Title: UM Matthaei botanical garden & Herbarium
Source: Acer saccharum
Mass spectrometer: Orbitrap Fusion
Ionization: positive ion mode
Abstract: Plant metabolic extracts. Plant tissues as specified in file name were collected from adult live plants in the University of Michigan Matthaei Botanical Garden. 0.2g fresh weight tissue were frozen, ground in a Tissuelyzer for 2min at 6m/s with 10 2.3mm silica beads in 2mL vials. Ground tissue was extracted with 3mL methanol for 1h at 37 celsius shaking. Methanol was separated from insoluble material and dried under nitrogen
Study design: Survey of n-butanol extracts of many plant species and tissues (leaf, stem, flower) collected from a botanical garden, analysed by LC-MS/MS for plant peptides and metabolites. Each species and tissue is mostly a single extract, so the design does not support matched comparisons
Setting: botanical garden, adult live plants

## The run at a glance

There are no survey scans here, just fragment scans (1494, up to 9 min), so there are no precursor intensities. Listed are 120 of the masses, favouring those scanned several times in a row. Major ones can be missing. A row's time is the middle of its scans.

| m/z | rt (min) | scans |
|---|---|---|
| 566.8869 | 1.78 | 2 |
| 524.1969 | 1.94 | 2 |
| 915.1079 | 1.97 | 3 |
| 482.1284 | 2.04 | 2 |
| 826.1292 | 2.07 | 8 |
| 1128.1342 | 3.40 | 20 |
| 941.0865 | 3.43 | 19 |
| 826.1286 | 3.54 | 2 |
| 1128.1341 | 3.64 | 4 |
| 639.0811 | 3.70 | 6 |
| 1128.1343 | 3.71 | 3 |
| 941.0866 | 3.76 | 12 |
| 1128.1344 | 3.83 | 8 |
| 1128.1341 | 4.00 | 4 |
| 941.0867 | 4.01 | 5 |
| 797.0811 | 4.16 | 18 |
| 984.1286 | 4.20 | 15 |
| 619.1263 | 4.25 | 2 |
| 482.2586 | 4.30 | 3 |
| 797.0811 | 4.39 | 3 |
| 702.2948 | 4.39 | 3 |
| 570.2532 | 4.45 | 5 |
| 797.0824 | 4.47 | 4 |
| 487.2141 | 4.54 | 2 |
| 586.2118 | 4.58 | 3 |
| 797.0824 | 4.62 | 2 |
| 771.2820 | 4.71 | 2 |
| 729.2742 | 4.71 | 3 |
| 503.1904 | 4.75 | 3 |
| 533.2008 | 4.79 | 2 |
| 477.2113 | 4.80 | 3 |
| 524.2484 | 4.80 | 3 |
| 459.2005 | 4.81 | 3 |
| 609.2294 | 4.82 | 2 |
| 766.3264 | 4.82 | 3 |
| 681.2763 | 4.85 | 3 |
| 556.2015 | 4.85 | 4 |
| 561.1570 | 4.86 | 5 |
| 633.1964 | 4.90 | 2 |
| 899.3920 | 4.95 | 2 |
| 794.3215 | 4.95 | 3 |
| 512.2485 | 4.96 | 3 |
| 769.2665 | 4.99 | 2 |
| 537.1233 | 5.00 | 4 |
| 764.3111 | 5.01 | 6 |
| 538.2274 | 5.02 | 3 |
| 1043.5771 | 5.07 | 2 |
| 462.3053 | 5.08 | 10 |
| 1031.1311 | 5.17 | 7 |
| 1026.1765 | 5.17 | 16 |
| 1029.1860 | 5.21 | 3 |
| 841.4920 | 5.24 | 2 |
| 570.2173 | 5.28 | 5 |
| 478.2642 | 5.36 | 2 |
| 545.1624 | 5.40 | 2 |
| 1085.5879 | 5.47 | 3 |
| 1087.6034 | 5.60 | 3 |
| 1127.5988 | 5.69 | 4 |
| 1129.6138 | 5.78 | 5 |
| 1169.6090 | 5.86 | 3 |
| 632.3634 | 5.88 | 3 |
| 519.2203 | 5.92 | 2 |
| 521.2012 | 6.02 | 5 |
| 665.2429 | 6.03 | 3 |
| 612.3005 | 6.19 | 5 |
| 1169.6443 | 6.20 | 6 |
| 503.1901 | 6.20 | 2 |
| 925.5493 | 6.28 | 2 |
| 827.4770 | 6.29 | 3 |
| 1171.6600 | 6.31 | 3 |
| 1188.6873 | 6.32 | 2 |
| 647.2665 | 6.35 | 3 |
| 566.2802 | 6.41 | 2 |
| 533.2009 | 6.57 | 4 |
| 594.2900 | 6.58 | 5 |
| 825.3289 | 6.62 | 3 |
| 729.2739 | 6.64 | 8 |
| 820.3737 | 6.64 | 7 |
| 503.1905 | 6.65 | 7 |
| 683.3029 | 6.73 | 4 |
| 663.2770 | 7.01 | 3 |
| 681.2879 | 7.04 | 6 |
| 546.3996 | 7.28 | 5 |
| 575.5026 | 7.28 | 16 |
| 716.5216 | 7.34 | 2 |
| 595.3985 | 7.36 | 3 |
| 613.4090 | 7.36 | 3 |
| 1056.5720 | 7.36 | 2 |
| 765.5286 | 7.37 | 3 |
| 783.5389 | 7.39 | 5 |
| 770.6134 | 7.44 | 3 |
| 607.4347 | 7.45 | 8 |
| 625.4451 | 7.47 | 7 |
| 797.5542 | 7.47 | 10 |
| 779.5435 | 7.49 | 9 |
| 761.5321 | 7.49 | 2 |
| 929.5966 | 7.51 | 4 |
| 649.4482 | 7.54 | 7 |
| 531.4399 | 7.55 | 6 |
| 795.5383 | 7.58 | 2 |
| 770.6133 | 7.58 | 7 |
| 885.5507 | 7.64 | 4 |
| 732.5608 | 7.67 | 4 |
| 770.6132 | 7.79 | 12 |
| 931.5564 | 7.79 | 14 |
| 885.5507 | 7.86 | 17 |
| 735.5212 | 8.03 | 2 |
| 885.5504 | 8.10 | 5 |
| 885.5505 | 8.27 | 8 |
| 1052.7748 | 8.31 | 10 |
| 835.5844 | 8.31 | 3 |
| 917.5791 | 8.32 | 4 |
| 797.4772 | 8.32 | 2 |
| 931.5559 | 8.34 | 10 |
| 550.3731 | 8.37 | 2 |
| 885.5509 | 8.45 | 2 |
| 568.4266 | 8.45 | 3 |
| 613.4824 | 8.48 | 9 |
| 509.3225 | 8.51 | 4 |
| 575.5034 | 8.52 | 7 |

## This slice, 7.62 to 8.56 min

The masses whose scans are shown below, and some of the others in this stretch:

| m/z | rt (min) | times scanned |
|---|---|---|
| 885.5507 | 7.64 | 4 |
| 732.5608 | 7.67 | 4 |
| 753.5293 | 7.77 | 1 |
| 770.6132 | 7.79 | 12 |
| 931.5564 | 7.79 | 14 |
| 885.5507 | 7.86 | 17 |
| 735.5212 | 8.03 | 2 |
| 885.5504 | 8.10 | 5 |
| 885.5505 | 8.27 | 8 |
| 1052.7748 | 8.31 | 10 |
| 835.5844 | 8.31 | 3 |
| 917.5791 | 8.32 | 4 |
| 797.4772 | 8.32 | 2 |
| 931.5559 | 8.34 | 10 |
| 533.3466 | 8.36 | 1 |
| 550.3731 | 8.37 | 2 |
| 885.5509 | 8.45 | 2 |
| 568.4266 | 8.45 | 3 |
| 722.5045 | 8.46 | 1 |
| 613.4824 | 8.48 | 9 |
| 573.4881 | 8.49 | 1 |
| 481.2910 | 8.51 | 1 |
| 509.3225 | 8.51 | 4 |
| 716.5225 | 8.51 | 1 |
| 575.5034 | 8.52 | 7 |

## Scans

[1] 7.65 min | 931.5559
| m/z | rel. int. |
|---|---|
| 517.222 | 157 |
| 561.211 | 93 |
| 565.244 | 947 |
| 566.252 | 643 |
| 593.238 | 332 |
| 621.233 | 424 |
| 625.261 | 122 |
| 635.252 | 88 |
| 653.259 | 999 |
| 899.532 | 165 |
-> Ion formula probably C56H75N4O8+.
Peak assignments: m/z 899.532 C55H71N4O7+ (CH4O lost); m/z 653.259 C36H37N4O8+; m/z 635.252 C36H35N4O7+; m/z 621.233 C35H33N4O7+; m/z 593.238 C34H33N4O6+; m/z 565.244 C33H33N4O5+; m/z 561.211 C33H29N4O5+
Ranked candidates for C56H74N4O8 [M+H]+: 16% C=CC1=C(C)C2=NC1=CC1=NC(=C(CC)C1=CO)C=C1N=C3C(=C1C)C(=O)OC(OC)(C(=O)OC)C3=C1NC(=C2)C(C)C1CCC(=O)OCC=C(C)CCCC(C)CCCC(C)CCCC(C)C; 13% C=CC1=C(C)C2=NC1=CC1=NC(=C(CC)C1=CO)C=C1N=C(C(C(=O)OC)=C1C)C(C(=O)C(=O)OC)=C1NC(=C2)C(C)C1CCC(=O)OCC=C(C)CCCC(C)CCCC(C)CCCC(C)C; 71% not listed

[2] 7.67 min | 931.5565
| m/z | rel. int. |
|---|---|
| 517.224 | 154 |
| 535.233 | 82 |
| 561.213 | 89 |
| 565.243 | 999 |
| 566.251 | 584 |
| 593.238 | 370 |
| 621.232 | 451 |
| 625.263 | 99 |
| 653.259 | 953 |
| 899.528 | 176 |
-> Ion formula probably C56H75N4O8+.
Peak assignments: m/z 899.528 C55H71N4O7+ (CH4O lost); m/z 653.259 C36H37N4O8+; m/z 625.263 C35H37N4O7+; m/z 621.232 C35H33N4O7+; m/z 593.238 C34H33N4O6+; m/z 565.243 C33H33N4O5+; m/z 561.213 C33H29N4O5+
Ranked candidates for C56H74N4O8 [M+H]+: 16% C=CC1=C(C)C2=NC1=CC1=NC(=C(CC)C1=CO)C=C1N=C3C(=C1C)C(=O)OC(OC)(C(=O)OC)C3=C1NC(=C2)C(C)C1CCC(=O)OCC=C(C)CCCC(C)CCCC(C)CCCC(C)C; 13% C=CC1=C(C)C2=NC1=CC1=NC(=C(CC)C1=CO)C=C1N=C(C(C(=O)OC)=C1C)C(C(=O)C(=O)OC)=C1NC(=C2)C(C)C1CCC(=O)OCC=C(C)CCCC(C)CCCC(C)CCCC(C)C; 71% not listed

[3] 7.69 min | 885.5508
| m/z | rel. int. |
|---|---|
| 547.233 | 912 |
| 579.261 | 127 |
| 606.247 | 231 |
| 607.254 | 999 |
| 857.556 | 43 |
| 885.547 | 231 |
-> [M+H]+ of C55H72N4O6; a weak lead is Pheophytin-b, C=Cc1c(C)c2cc3nc(c4c5[nH]c(cc6nc(cc1[nH]2)C(C=O)=C6CC)c(C)c5C(=O)C4C(=O)OC)C(CCC(=O)OCC=C(C)CCCC(C)CCCC(C)CCCC(C)C)C3C or something close to it. Likely class: Tetrapyrroles and derivatives.
Peak assignments: m/z 885.547 C55H73N4O6+ (precursor); m/z 857.556 C54H73N4O5+ (CO lost); m/z 607.254 C35H35N4O6+; m/z 606.247 C35H34N4O6+•; m/z 579.261 C34H35N4O5+; m/z 547.233 C33H31N4O4+

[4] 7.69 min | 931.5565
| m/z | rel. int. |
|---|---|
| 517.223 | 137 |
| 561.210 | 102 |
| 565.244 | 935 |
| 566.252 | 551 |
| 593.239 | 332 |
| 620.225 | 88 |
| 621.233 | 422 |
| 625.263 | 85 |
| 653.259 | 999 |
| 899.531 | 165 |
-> Ion formula probably C56H75N4O8+.
Peak assignments: m/z 899.531 C55H71N4O7+ (CH4O lost); m/z 653.259 C36H37N4O8+; m/z 625.263 C35H37N4O7+; m/z 621.233 C35H33N4O7+; m/z 620.225 C37H34NO8+; m/z 593.239 C34H33N4O6+; m/z 565.244 C33H33N4O5+
Ranked candidates for C56H74N4O8 [M+H]+: 16% C=CC1=C(C)C2=NC1=CC1=NC(=C(CC)C1=CO)C=C1N=C3C(=C1C)C(=O)OC(OC)(C(=O)OC)C3=C1NC(=C2)C(C)C1CCC(=O)OCC=C(C)CCCC(C)CCCC(C)CCCC(C)C; 13% C=CC1=C(C)C2=NC1=CC1=NC(=C(CC)C1=CO)C=C1N=C(C(C(=O)OC)=C1C)C(C(=O)C(=O)OC)=C1NC(=C2)C(C)C1CCC(=O)OCC=C(C)CCCC(C)CCCC(C)CCCC(C)C; 71% not listed

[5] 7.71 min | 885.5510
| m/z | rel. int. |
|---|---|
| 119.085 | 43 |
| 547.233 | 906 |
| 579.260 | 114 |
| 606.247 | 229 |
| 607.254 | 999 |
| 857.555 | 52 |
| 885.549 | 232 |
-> [M+H]+ of C55H72N4O6; a weak lead is Pheophytin-b, C=Cc1c(C)c2cc3nc(c4c5[nH]c(cc6nc(cc1[nH]2)C(C=O)=C6CC)c(C)c5C(=O)C4C(=O)OC)C(CCC(=O)OCC=C(C)CCCC(C)CCCC(C)CCCC(C)C)C3C or something close to it. Likely class: Tetrapyrroles and derivatives.
Peak assignments: m/z 885.549 C55H73N4O6+ (precursor); m/z 857.555 C54H73N4O5+ (CO lost); m/z 607.254 C35H35N4O6+; m/z 606.247 C35H34N4O6+•; m/z 579.260 C34H35N4O5+; m/z 547.233 C33H31N4O4+; m/z 119.085 C9H11+

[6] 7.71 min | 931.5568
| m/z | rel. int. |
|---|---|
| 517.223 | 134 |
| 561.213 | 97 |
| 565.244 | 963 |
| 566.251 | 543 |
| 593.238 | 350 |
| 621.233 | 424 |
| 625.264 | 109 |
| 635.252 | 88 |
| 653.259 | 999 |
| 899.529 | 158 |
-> Ion formula probably C56H75N4O8+.
Peak assignments: m/z 899.529 C55H71N4O7+ (CH4O lost); m/z 653.259 C36H37N4O8+; m/z 635.252 C36H35N4O7+; m/z 625.264 C35H37N4O7+; m/z 621.233 C35H33N4O7+; m/z 593.238 C34H33N4O6+; m/z 565.244 C33H33N4O5+; m/z 561.213 C33H29N4O5+
Ranked candidates for C56H74N4O8 [M+H]+: 16% C=CC1=C(C)C2=NC1=CC1=NC(=C(CC)C1=CO)C=C1N=C3C(=C1C)C(=O)OC(OC)(C(=O)OC)C3=C1NC(=C2)C(C)C1CCC(=O)OCC=C(C)CCCC(C)CCCC(C)CCCC(C)C; 13% C=CC1=C(C)C2=NC1=CC1=NC(=C(CC)C1=CO)C=C1N=C(C(C(=O)OC)=C1C)C(C(=O)C(=O)OC)=C1NC(=C2)C(C)C1CCC(=O)OCC=C(C)CCCC(C)CCCC(C)CCCC(C)C; 71% not listed

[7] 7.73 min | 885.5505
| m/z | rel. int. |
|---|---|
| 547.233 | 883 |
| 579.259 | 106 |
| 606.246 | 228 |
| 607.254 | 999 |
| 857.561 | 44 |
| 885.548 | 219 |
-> [M+H]+ of C55H72N4O6; a weak lead is Pheophytin-b, C=Cc1c(C)c2cc3nc(c4c5[nH]c(cc6nc(cc1[nH]2)C(C=O)=C6CC)c(C)c5C(=O)C4C(=O)OC)C(CCC(=O)OCC=C(C)CCCC(C)CCCC(C)CCCC(C)C)C3C or something close to it. Likely class: Tetrapyrroles and derivatives.
Peak assignments: m/z 885.548 C55H73N4O6+ (precursor); m/z 857.561 C54H73N4O5+ (CO lost); m/z 607.254 C35H35N4O6+; m/z 606.246 C35H34N4O6+•; m/z 579.259 C34H35N4O5+; m/z 547.233 C33H31N4O4+

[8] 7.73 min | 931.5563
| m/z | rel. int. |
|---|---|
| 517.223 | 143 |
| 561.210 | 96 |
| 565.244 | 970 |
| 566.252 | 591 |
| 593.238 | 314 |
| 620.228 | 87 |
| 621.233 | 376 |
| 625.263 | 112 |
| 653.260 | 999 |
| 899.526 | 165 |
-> Ion formula probably C56H75N4O8+.
Peak assignments: m/z 899.526 C55H71N4O7+ (CH4O lost); m/z 653.260 C36H37N4O8+; m/z 625.263 C35H37N4O7+; m/z 621.233 C35H33N4O7+; m/z 620.228 C37H34NO8+; m/z 593.238 C34H33N4O6+; m/z 565.244 C33H33N4O5+
Ranked candidates for C56H74N4O8 [M+H]+: 16% C=CC1=C(C)C2=NC1=CC1=NC(=C(CC)C1=CO)C=C1N=C3C(=C1C)C(=O)OC(OC)(C(=O)OC)C3=C1NC(=C2)C(C)C1CCC(=O)OCC=C(C)CCCC(C)CCCC(C)CCCC(C)C; 13% C=CC1=C(C)C2=NC1=CC1=NC(=C(CC)C1=CO)C=C1N=C(C(C(=O)OC)=C1C)C(C(=O)C(=O)OC)=C1NC(=C2)C(C)C1CCC(=O)OCC=C(C)CCCC(C)CCCC(C)CCCC(C)C; 71% not listed

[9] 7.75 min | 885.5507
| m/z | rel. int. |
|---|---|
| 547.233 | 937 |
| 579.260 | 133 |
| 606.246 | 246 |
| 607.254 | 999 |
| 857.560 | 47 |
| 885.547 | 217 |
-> [M+H]+ of C55H72N4O6; a weak lead is Pheophytin-b, C=Cc1c(C)c2cc3nc(c4c5[nH]c(cc6nc(cc1[nH]2)C(C=O)=C6CC)c(C)c5C(=O)C4C(=O)OC)C(CCC(=O)OCC=C(C)CCCC(C)CCCC(C)CCCC(C)C)C3C or something close to it. Likely class: Tetrapyrroles and derivatives.
Peak assignments: m/z 885.547 C55H73N4O6+ (precursor); m/z 857.560 C54H73N4O5+ (CO lost); m/z 607.254 C35H35N4O6+; m/z 606.246 C35H34N4O6+•; m/z 579.260 C34H35N4O5+; m/z 547.233 C33H31N4O4+

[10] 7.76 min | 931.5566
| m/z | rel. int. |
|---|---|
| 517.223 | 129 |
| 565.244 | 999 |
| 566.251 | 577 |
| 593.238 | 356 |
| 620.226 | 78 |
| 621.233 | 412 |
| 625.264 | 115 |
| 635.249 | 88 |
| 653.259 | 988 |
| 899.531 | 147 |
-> Ion formula probably C56H75N4O8+.
Peak assignments: m/z 899.531 C55H71N4O7+ (CH4O lost); m/z 653.259 C36H37N4O8+; m/z 635.249 C36H35N4O7+; m/z 625.264 C35H37N4O7+; m/z 621.233 C35H33N4O7+; m/z 620.226 C37H34NO8+; m/z 593.238 C34H33N4O6+; m/z 565.244 C33H33N4O5+
Ranked candidates for C56H74N4O8 [M+H]+: 16% C=CC1=C(C)C2=NC1=CC1=NC(=C(CC)C1=CO)C=C1N=C3C(=C1C)C(=O)OC(OC)(C(=O)OC)C3=C1NC(=C2)C(C)C1CCC(=O)OCC=C(C)CCCC(C)CCCC(C)CCCC(C)C; 13% C=CC1=C(C)C2=NC1=CC1=NC(=C(CC)C1=CO)C=C1N=C(C(C(=O)OC)=C1C)C(C(=O)C(=O)OC)=C1NC(=C2)C(C)C1CCC(=O)OCC=C(C)CCCC(C)CCCC(C)CCCC(C)C; 71% not listed

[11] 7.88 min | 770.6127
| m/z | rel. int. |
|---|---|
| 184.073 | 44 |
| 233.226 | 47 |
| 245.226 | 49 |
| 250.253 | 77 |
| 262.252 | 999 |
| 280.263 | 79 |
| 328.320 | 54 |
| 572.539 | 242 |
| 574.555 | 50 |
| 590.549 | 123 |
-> Lipid HexCer 38:2;O3 (C44H83NO9, [M+H]+); chains and positions are not fixed.
Peak assignments: m/z 590.549 C38H72NO3+ (C6H12O6 lost); m/z 574.555 C38H72NO2+ (C6H12O7 lost); m/z 572.539 C38H70NO2+ (C6H14O7 lost); m/z 328.320 C20H42NO2+; m/z 280.263 C18H34NO+; m/z 262.252 C18H32N+; m/z 250.253 C17H32N+; m/z 245.226 C18H29+; m/z 233.226 C17H29+

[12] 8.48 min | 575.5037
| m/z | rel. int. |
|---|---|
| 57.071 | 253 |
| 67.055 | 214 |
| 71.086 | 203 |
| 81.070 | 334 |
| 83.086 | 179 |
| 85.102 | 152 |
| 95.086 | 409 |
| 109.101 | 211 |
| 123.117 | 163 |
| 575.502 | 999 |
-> Ion formula C37H67O4+; adduct and structure open. Likely class: Glycerolipids.
Peak assignments: m/z 575.502 C37H67O4+ (precursor); m/z 123.117 C9H15+; m/z 109.101 C8H13+; m/z 95.086 C7H11+; m/z 85.102 C6H13+; m/z 83.086 C6H11+; m/z 81.070 C6H9+; m/z 71.086 C5H11+; m/z 67.055 C5H7+; m/z 57.071 C4H9+

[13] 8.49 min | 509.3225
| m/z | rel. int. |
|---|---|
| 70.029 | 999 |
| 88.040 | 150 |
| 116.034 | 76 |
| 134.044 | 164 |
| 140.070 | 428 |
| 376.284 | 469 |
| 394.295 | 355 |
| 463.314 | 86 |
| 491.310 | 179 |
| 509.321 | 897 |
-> Ion C27H45N2O7+, likely [M+H]+ of C27H44N2O7; structure open. Likely class: Carboxylic acids and derivatives.
Peak assignments: m/z 509.321 C27H45N2O7+ (precursor); m/z 491.310 C27H43N2O6+ (H2O lost); m/z 463.314 C26H43N2O5+ (CH2O2 lost); m/z 394.295 C23H40NO4+ (C4H5NO3 lost); m/z 376.284 C23H38NO3+ (C4H7NO4 lost); m/z 140.070 C7H10NO2+; m/z 134.044 C4H8NO4+; m/z 116.034 C4H6NO3+; m/z 88.040 C3H6NO2+; m/z 70.029 C3H4NO+

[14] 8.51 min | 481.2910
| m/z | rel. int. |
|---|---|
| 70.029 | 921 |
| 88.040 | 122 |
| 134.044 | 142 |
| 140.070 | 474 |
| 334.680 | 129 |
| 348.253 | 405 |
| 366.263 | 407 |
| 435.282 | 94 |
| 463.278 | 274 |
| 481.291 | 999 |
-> Ion C25H41N2O7+, likely [M+H]+ of C25H40N2O7; structure open. Likely class: Carboxylic acids and derivatives.
Peak assignments: m/z 481.291 C25H41N2O7+ (precursor); m/z 463.278 C25H39N2O6+ (H2O lost); m/z 366.263 C21H36NO4+ (C4H5NO3 lost); m/z 348.253 C21H34NO3+ (C4H7NO4 lost); m/z 140.070 C7H10NO2+; m/z 134.044 C4H8NO4+; m/z 88.040 C3H6NO2+; m/z 70.029 C3H4NO+

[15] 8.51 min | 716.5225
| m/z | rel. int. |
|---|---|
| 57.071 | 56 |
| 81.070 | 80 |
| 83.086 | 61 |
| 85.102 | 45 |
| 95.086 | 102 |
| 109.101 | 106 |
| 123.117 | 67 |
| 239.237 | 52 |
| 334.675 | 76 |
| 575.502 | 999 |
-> Fragments are those of a phosphatidylethanolamine. Mass fits PE 34:2, C39H74NO8P, as [M+H]+. Sum composition; the individual chains are not resolved.
Peak assignments: m/z 575.502 C37H67O4+ (C2H8NO4P lost); m/z 239.237 C16H31O+; m/z 123.117 C9H15+; m/z 109.101 C8H13+; m/z 95.086 C7H11+; m/z 85.102 C6H13+; m/z 83.086 C6H11+; m/z 81.070 C6H9+; m/z 57.071 C4H9+

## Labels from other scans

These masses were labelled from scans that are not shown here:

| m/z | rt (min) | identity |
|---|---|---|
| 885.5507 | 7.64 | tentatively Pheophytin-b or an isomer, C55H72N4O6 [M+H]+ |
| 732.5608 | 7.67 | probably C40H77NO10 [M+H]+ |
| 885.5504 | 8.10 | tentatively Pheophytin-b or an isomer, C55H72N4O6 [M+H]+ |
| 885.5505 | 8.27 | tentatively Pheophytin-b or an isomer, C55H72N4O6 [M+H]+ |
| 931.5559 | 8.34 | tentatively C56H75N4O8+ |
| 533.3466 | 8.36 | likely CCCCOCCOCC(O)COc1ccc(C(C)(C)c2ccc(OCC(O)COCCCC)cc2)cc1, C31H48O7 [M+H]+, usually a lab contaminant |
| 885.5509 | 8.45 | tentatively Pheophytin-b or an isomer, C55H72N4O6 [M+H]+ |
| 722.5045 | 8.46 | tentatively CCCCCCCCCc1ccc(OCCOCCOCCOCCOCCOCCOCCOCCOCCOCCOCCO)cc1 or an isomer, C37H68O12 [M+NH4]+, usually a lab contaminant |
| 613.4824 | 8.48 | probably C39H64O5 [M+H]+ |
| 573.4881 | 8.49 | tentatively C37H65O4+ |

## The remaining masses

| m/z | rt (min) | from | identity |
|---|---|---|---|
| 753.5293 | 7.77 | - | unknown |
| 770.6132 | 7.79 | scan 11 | HexCer 38:2;O3, C44H83NO9 [M+H]+ |
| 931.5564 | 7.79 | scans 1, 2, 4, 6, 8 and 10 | tentatively C56H75N4O8+ |
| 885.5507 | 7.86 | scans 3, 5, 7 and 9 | tentatively Pheophytin-b or an isomer, C55H72N4O6 [M+H]+ |
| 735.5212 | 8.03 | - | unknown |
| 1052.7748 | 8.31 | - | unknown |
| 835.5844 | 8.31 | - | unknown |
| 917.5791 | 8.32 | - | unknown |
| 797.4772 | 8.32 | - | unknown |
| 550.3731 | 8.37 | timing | probably [M+NH4]+ of the molecule that gives 533.3466 (C31H48O7), usually a lab contaminant |
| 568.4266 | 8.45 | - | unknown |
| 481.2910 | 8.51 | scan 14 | probably C25H40N2O7 [M+H]+ |
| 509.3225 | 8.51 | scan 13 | probably C27H44N2O7 [M+H]+ |
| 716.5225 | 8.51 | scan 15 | PE 34:2, C39H74NO8P [M+H]+ |
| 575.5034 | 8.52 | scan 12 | C37H67O4+ |

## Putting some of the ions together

- At 8.36 min, 2 masses probably come from one molecule, likely CCCCOCCOCC(O)COc1ccc(C(C)(C)c2ccc(OCC(O)COCCCC)cc2)cc1 (C31H48O7), usually a lab contaminant: 533.3466 [M+H]+ and 550.3731 [M+NH4]+.